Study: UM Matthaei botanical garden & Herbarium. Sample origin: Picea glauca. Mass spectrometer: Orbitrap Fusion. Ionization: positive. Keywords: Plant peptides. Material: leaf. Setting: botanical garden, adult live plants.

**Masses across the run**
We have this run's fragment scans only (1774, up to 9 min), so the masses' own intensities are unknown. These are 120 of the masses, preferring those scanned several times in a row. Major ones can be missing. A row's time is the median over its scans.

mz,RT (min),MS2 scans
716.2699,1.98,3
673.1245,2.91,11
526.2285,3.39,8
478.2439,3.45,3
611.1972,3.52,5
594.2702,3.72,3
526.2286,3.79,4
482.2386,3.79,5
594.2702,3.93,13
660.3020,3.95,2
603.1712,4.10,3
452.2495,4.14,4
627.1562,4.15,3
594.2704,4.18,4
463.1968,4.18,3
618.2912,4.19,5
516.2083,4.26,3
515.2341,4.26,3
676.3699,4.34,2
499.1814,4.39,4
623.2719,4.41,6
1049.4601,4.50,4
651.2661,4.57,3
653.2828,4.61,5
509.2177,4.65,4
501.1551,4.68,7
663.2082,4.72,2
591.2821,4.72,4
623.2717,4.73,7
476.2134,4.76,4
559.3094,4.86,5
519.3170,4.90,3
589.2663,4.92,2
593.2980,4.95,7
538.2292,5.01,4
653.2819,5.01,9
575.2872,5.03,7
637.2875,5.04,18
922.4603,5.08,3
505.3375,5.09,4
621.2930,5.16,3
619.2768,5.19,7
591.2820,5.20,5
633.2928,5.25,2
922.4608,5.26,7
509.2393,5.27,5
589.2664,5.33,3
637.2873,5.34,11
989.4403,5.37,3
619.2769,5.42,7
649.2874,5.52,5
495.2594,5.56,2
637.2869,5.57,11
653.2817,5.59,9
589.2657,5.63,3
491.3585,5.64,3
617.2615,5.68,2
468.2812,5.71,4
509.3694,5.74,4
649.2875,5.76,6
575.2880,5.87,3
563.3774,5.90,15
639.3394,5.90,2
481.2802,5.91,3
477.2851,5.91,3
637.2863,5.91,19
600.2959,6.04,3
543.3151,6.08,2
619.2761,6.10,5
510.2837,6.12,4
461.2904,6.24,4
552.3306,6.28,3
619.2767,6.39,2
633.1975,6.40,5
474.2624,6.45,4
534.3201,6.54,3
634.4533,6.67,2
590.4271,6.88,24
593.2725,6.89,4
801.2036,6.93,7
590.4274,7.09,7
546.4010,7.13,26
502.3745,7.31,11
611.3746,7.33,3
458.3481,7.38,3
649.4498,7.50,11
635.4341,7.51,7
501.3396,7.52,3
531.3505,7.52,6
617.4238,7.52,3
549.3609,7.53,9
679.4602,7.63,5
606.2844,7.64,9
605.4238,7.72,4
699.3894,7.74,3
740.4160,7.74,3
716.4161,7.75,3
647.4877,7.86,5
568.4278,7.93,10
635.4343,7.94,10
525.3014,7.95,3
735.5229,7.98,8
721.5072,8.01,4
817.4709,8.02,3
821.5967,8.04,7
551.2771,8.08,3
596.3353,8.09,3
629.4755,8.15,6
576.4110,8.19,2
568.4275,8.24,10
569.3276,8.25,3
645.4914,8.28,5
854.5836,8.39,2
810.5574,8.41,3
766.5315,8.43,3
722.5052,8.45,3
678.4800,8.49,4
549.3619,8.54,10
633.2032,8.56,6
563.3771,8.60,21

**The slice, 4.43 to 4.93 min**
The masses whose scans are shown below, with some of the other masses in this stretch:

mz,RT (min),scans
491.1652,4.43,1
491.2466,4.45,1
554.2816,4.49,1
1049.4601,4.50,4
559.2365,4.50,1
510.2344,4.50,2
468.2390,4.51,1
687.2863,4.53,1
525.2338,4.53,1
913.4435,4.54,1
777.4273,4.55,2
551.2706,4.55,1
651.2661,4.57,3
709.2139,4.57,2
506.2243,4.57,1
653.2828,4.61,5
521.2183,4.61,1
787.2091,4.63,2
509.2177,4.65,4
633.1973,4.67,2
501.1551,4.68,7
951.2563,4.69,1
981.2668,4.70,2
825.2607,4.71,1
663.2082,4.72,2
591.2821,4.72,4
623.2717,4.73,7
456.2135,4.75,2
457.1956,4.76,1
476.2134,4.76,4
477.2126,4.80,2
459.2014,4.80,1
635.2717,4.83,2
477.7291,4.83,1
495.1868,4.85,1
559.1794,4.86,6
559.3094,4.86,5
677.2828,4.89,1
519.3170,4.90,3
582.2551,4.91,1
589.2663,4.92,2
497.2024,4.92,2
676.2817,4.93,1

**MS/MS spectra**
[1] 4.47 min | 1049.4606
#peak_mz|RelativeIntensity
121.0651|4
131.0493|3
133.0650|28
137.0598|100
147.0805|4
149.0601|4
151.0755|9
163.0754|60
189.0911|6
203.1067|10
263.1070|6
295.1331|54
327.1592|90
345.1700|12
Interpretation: Best ion formula, uncertain: C52H73O22+.
Peak formulas, by exact mass: 345.1700: C20H25O5+ | 327.1592: C20H23O4+ | 295.1331: C19H19O3+ | 263.1070: C18H15O2+ | 203.1067: C13H15O2+ | 189.0911: C12H13O2+ | 163.0754: C10H11O2+ | 151.0755: C9H11O2+ | 137.0598: C8H9O2+ | 133.0650: C9H9O+

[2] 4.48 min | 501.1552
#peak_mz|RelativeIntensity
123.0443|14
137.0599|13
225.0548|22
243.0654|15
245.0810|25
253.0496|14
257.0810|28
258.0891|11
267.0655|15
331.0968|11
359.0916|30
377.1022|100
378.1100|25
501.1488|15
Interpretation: Likely formula C29H24O8 ([M+H]+, ion C29H25O8+).
Peak formulas, by exact mass: 378.1100: C22H18O6+• | 377.1022: C22H17O6+ | 359.0916: C22H15O5+ | 331.0968: C21H15O4+ | 267.0655: C16H11O4+ | 258.0891: C15H14O4+• | 257.0810: C15H13O4+ | 253.0496: C15H9O4+ | 245.0810: C14H13O4+ | 243.0654: C14H11O4+ | 225.0548: C14H9O3+ | 137.0599: C8H9O2+ | 123.0443: C7H7O2+

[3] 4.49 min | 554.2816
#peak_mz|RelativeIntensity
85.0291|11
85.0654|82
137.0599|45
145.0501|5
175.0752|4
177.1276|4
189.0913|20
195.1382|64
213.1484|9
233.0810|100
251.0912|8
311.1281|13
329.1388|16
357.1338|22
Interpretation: Best ion formula, uncertain: C24H44NO13+. A better scan would help confirm this.
Peak formulas, by exact mass: 251.0912: C13H15O5+ | 233.0810: C13H13O4+ | 213.1484: C12H21O3+ | 195.1382: C12H19O2+ | 189.0913: C12H13O2+ | 175.0752: C11H11O2+ | 145.0501: C6H9O4+ | 137.0599: C8H9O2+ | 85.0654: C5H9O+ | 85.0291: C4H5O2+

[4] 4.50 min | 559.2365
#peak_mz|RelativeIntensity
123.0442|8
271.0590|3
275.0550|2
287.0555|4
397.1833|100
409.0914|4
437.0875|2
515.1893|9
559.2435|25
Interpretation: Best ion formula, uncertain: C26H39O13+. A better scan would help confirm this.

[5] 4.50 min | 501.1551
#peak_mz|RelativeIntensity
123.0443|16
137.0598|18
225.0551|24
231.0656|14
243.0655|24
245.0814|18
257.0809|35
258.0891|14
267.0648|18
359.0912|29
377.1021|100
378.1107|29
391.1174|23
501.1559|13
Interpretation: Likely formula C29H24O8 ([M+H]+, ion C29H25O8+).
Peak formulas, by exact mass: 501.1559: C29H25O8+ (precursor) | 391.1174: C23H19O6+ | 378.1107: C22H18O6+• | 377.1021: C22H17O6+ | 359.0912: C22H15O5+ | 267.0648: C16H11O4+ | 258.0891: C15H14O4+• | 257.0809: C15H13O4+ | 245.0814: C14H13O4+ | 243.0655: C14H11O4+ | 231.0656: C13H11O4+ | 225.0551: C14H9O3+ | 137.0598: C8H9O2+ | 123.0443: C7H7O2+

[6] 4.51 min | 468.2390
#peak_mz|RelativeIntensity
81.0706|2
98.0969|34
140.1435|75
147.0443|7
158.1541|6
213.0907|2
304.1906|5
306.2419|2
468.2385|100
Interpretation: Best ion formula, uncertain: C27H34NO6+.
Peak formulas, by exact mass: 468.2385: C27H34NO6+ (precursor) | 304.1906: C18H26NO3+ | 158.1541: C9H20NO+ | 147.0443: C9H7O2+ | 140.1435: C9H18N+ | 98.0969: C6H12N+
Structure candidates for C27H33NO6 [M+H]+, most likely first: COc1ccc2c(=O)c(OCCCCN3CCCCC3)c(-c3ccc(OC)c(OC)c3)oc2c1 (0.34) | not listed (0.66)

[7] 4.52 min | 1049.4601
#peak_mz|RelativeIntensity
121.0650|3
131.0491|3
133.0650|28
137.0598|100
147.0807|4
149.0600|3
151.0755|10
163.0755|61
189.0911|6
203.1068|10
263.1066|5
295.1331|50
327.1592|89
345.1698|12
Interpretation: Best ion formula, uncertain: C52H73O22+.
Peak formulas, by exact mass: 345.1698: C20H25O5+ | 327.1592: C20H23O4+ | 295.1331: C19H19O3+ | 263.1066: C18H15O2+ | 203.1068: C13H15O2+ | 189.0911: C12H13O2+ | 163.0755: C10H11O2+ | 151.0755: C9H11O2+ | 137.0598: C8H9O2+ | 133.0650: C9H9O+

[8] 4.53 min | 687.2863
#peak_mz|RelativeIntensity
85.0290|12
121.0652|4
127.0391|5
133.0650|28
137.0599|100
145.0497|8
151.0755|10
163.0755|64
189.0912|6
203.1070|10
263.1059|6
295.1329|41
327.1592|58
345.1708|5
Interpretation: C32H46O16, seen as [M+H]+. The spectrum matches Secoisolariciresinol diglucoside, c1cc(CC(COC2OC(CO)C(O)C(O)C2O)C(COC2OC(CO)C(O)C(O)C2O)Cc2ccc(O)c(OC)c2)cc(OC)c1O (MSI level 2). Stereochemistry is not determined.
Peak formulas, by exact mass: 345.1708: C20H25O5+ | 327.1592: C20H23O4+ | 295.1329: C19H19O3+ | 203.1070: C13H15O2+ | 189.0912: C12H13O2+ | 163.0755: C10H11O2+ | 151.0755: C9H11O2+ | 145.0497: C6H9O4+ | 137.0599: C8H9O2+ | 133.0650: C9H9O+ | 127.0391: C6H7O3+ | 85.0290: C4H5O2+

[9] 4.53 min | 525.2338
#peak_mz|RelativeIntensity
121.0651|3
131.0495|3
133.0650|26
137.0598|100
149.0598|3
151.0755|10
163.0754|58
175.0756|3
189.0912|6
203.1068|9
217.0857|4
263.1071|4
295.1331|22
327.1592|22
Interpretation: Tentatively Secoisolariciresinol monoglucoside, COc1cc(CC(CO)C(COC2OC(CO)C(O)C(O)C2O)Cc2ccc(O)c(OC)c2)ccc1O or a related isomer (C26H36O11, [M+H]+).
Peak formulas, by exact mass: 327.1592: C20H23O4+ | 217.0857: C13H13O3+ | 203.1068: C13H15O2+ | 189.0912: C12H13O2+ | 163.0754: C10H11O2+ | 151.0755: C9H11O2+ | 137.0598: C8H9O2+ | 133.0650: C9H9O+
Structure candidates for C26H36O11 [M+H]+, most likely first: Secoisolariciresinol monoglucoside, COc1cc(CC(CO)C(COC2OC(CO)C(O)C(O)C2O)Cc2ccc(O)c(OC)c2)ccc1O (0.27) | not listed (0.73)

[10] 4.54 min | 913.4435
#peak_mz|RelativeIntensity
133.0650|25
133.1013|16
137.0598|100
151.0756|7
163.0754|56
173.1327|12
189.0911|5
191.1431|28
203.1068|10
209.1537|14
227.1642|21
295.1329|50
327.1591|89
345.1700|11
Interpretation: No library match. Formula: undetermined. Small ions: 173.1327 C13H17+, 133.1013 C10H13+.

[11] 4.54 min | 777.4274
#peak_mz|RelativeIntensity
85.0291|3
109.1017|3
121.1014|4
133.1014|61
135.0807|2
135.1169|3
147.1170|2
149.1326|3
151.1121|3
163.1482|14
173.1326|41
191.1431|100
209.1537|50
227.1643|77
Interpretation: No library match. Formula: undetermined. Small ions: 173.1326 C13H17+, 163.1482 C12H19+, 133.1014 C10H13+.

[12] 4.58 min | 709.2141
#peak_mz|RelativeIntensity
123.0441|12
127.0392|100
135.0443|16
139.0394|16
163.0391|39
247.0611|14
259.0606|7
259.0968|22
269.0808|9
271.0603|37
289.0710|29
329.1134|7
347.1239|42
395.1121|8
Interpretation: Likely formula C36H36O15 ([M+H]+, ion C36H37O15+).
Peak formulas, by exact mass: 395.1121: C22H19O7+ | 289.0710: C15H13O6+ | 271.0603: C15H11O5+ | 269.0808: C16H13O4+ | 259.0968: C15H15O4+ | 259.0606: C14H11O5+ | 247.0611: C13H11O5+ | 163.0391: C9H7O3+ | 139.0394: C7H7O3+ | 135.0443: C8H7O2+ | 127.0392: C6H7O3+ | 123.0441: C7H7O2+

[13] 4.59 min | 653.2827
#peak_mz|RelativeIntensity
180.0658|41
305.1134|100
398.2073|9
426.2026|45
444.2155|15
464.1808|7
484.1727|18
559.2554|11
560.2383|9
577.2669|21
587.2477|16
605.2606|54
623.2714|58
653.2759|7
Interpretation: Level 4: C36H39F3N2O6 | [M+H]+.
Peak formulas, by exact mass: 623.2714: C35H38F3N2O5+ | 605.2606: C35H36F3N2O4+ | 577.2669: C34H36F3N2O3+ | 559.2554: C34H34F3N2O2+ | 484.1727: C27H25F3NO4+ | 180.0658: C9H10NO3+

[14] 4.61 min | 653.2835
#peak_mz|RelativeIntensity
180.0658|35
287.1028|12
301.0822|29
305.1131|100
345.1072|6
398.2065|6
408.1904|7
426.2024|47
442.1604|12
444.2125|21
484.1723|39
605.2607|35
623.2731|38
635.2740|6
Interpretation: Formula C36H39F3N2O6 ([M+H]+), rings plus double bonds: 17. No structure assigned.
Peak formulas, by exact mass: 635.2740: C36H38F3N2O5+ | 623.2731: C35H38F3N2O5+ | 605.2607: C35H36F3N2O4+ | 484.1723: C27H25F3NO4+ | 444.2125: C29H28F2NO+ | 180.0658: C9H10NO3+

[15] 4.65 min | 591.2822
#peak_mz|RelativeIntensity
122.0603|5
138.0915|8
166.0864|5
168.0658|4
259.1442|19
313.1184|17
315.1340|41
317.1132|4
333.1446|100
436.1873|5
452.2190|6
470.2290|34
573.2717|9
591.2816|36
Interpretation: Likely formula C32H38N4O7 ([M+H]+, ion C32H39N4O7+).
Peak formulas, by exact mass: 591.2816: C32H39N4O7+ (precursor) | 573.2717: C32H37N4O6+ | 470.2290: C25H32N3O6+ | 452.2190: C25H30N3O5+ | 436.1873: C24H26N3O5+ | 333.1446: C17H21N2O5+ | 315.1340: C17H19N2O4+ | 313.1184: C17H17N2O4+ | 259.1442: C15H19N2O2+ | 168.0658: C8H10NO3+ | 166.0864: C9H12NO2+ | 138.0915: C8H12NO+ | 122.0603: C7H8NO+

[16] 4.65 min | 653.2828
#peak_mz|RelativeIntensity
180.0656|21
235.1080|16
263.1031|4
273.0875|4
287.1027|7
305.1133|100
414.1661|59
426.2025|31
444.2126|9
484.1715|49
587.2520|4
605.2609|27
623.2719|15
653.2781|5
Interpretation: C36H40F3N2O6+ fits the precursor's mass; [M+H]+ of C36H39F3N2O6. Structure not assigned.
Peak formulas, by exact mass: 653.2781: C36H40F3N2O6+ (precursor) | 623.2719: C35H38F3N2O5+ | 605.2609: C35H36F3N2O4+ | 484.1715: C27H25F3NO4+ | 180.0656: C9H10NO3+

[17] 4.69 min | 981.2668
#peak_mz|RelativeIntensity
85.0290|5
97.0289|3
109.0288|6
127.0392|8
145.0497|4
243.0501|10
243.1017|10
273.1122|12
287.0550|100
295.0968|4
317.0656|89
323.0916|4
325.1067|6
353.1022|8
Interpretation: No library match. Formula: undetermined. Small ions: 127.0392 C6H7O3+, 109.0288 C6H5O2+, 85.0290 C4H5O2+.

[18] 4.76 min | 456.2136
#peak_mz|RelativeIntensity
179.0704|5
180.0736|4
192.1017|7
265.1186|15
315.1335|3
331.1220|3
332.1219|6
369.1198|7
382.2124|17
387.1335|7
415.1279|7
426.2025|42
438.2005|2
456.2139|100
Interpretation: Best ion formula, uncertain: C24H30N3O6+. A better scan would help confirm this.
Peak formulas, by exact mass: 456.2139: C24H30N3O6+ (precursor) | 438.2005: C24H28N3O5+ | 426.2025: C23H28N3O5+ | 382.2124: C22H28N3O3+ | 369.1198: C20H19NO6+• | 315.1335: C17H19N2O4+ | 265.1186: C13H17N2O4+ | 192.1017: C11H14NO2+ | 179.0704: C10H11O3+

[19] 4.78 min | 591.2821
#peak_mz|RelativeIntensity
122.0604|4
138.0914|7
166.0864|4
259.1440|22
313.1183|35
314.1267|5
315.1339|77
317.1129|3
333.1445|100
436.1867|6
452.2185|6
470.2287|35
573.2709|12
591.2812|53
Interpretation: Likely formula C32H38N4O7 ([M+H]+, ion C32H39N4O7+).
Peak formulas, by exact mass: 591.2812: C32H39N4O7+ (precursor) | 573.2709: C32H37N4O6+ | 470.2287: C25H32N3O6+ | 452.2185: C25H30N3O5+ | 436.1867: C24H26N3O5+ | 333.1445: C17H21N2O5+ | 315.1339: C17H19N2O4+ | 313.1183: C17H17N2O4+ | 259.1440: C15H19N2O2+ | 138.0914: C8H12NO+ | 122.0604: C7H8NO+

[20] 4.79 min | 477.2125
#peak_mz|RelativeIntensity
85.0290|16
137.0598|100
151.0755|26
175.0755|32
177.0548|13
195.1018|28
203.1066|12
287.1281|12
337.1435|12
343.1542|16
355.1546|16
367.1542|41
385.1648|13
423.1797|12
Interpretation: Likely formula C25H32O9 ([M+H]+, ion C25H33O9+).
Peak formulas, by exact mass: 423.1797: C25H27O6+ | 385.1648: C22H25O6+ | 367.1542: C22H23O5+ | 355.1546: C21H23O5+ | 343.1542: C20H23O5+ | 287.1281: C17H19O4+ | 203.1066: C13H15O2+ | 195.1018: C11H15O3+ | 177.0548: C10H9O3+ | 175.0755: C11H11O2+ | 151.0755: C9H11O2+ | 137.0598: C8H9O2+ | 85.0290: C4H5O2+

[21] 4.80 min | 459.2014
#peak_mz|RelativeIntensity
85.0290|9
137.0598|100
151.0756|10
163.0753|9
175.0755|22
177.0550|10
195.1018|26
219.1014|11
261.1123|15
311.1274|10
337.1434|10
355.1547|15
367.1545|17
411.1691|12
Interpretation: Elutes with scan 20, and together they fit one molecule, C25H32O9, as [M+H]+ there and [M+H-H2O]+ here. So this ion is probably C25H31O8+.
Peak formulas, by exact mass: 367.1545: C22H23O5+ | 355.1547: C21H23O5+ | 337.1434: C21H21O4+ | 311.1274: C19H19O4+ | 261.1123: C15H17O4+ | 219.1014: C13H15O3+ | 195.1018: C11H15O3+ | 177.0550: C10H9O3+ | 175.0755: C11H11O2+ | 163.0753: C10H11O2+ | 151.0756: C9H11O2+ | 137.0598: C8H9O2+ | 85.0290: C4H5O2+

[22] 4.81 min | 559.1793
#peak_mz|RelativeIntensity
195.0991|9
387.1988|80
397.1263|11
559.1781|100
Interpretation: Best ion formula, uncertain: C26H32NaO12+. A better scan would help confirm this.

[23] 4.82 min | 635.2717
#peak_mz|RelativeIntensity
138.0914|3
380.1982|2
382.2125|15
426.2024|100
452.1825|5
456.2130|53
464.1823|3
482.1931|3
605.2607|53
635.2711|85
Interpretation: Likely formula C33H38N4O9 ([M+H]+, ion C33H39N4O9+). A better scan would help confirm this.
Peak formulas, by exact mass: 635.2711: C33H39N4O9+ (precursor) | 605.2607: C32H37N4O8+ | 456.2130: C24H30N3O6+ | 452.1825: C24H26N3O6+ | 426.2024: C23H28N3O5+ | 382.2125: C22H28N3O3+

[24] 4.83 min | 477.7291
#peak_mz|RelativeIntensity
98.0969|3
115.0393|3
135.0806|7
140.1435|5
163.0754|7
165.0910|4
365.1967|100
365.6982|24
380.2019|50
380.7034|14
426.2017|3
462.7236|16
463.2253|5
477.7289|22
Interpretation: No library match. Formula: undetermined. Small ions: 140.1435 C9H18N+, 135.0806 C9H11O+.

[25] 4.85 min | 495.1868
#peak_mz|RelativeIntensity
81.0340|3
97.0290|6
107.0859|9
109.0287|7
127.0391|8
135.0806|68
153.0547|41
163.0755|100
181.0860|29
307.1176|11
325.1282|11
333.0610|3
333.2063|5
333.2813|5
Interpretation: Ion formula C24H31O11+; adduct and structure open.
Peak formulas, by exact mass: 333.2063: C20H29O4+ | 325.1282: C16H21O7+ | 307.1176: C16H19O6+ | 181.0860: C10H13O3+ | 163.0755: C10H11O2+ | 153.0547: C8H9O3+ | 135.0806: C9H11O+ | 127.0391: C6H7O3+ | 109.0287: C6H5O2+ | 107.0859: C8H11+ | 97.0290: C5H5O2+

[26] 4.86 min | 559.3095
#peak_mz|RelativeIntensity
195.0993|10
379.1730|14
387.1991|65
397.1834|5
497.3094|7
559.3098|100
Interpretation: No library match. Formula: undetermined.

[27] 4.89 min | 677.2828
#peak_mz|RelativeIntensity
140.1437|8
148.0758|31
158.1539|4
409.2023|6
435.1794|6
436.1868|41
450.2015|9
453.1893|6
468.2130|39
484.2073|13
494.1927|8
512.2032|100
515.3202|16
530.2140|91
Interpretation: Likely formula C35H40N4O10 ([M+H]+, ion C35H41N4O10+). A better scan would help confirm this.
Peak formulas, by exact mass: 530.2140: C26H32N3O9+ | 512.2032: C26H30N3O8+ | 494.1927: C26H28N3O7+ | 484.2073: C25H30N3O7+ | 468.2130: C25H30N3O6+ | 450.2015: C25H28N3O5+ | 436.1868: C24H26N3O5+ | 148.0758: C9H10NO+ | 140.1437: C9H18N+

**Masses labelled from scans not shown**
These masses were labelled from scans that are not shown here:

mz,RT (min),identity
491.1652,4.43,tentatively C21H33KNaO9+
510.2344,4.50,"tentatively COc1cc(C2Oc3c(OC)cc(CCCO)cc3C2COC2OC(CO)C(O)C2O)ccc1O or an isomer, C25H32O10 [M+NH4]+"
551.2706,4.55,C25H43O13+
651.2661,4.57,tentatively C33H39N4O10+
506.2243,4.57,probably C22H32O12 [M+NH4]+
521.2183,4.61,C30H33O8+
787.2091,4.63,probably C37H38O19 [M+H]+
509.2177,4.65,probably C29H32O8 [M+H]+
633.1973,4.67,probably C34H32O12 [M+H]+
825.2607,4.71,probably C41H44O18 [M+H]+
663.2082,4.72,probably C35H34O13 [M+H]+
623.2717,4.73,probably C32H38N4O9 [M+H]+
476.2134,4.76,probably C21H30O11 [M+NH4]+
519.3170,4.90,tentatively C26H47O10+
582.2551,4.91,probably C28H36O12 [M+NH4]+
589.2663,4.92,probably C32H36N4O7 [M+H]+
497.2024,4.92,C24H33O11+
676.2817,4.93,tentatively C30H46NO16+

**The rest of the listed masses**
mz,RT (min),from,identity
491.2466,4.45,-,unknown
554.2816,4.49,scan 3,tentatively C24H44NO13+
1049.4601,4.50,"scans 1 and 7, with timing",probably [2M+H]+ of the molecule that gives 525.2338 (tentatively Secoisolariciresinol monoglucoside or an isomer)
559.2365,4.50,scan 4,tentatively C26H39O13+
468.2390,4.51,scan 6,tentatively C27H34NO6+
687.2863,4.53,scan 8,"putatively Secoisolariciresinol diglucoside or an isomer, C32H46O16 [M+H]+"
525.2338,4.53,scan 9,"tentatively Secoisolariciresinol monoglucoside or an isomer, C26H36O11 [M+H]+"
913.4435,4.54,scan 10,unknown
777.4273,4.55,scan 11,unknown
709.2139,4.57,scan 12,probably C36H36O15 [M+H]+
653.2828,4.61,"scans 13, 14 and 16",probably C36H39F3N2O6 [M+H]+
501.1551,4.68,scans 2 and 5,probably C29H24O8 [M+H]+
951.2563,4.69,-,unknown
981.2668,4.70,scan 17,unknown
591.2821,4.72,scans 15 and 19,probably C32H38N4O7 [M+H]+
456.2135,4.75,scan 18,tentatively C24H30N3O6+
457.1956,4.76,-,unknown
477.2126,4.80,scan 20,probably C25H32O9 [M+H]+
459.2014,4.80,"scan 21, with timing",probably [M+H-H2O]+ of the molecule that gives 477.2126 (C25H32O9)
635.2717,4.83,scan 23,probably C33H38N4O9 [M+H]+
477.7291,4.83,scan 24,unknown
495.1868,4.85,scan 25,C24H31O11+
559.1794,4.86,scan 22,tentatively C26H32NaO12+
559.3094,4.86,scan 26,unknown
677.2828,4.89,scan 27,probably C35H40N4O10 [M+H]+

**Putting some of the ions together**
- At 4.53 min, 2 masses probably come from one molecule, tentatively Secoisolariciresinol monoglucoside or an isomer (C26H36O11): 525.2338 [M+H]+ and 1049.4601 [2M+H]+.
- At 4.80 min, 2 masses probably come from one molecule, C25H32O9: 477.2126 [M+H]+ and 459.2014 [M+H-H2O]+.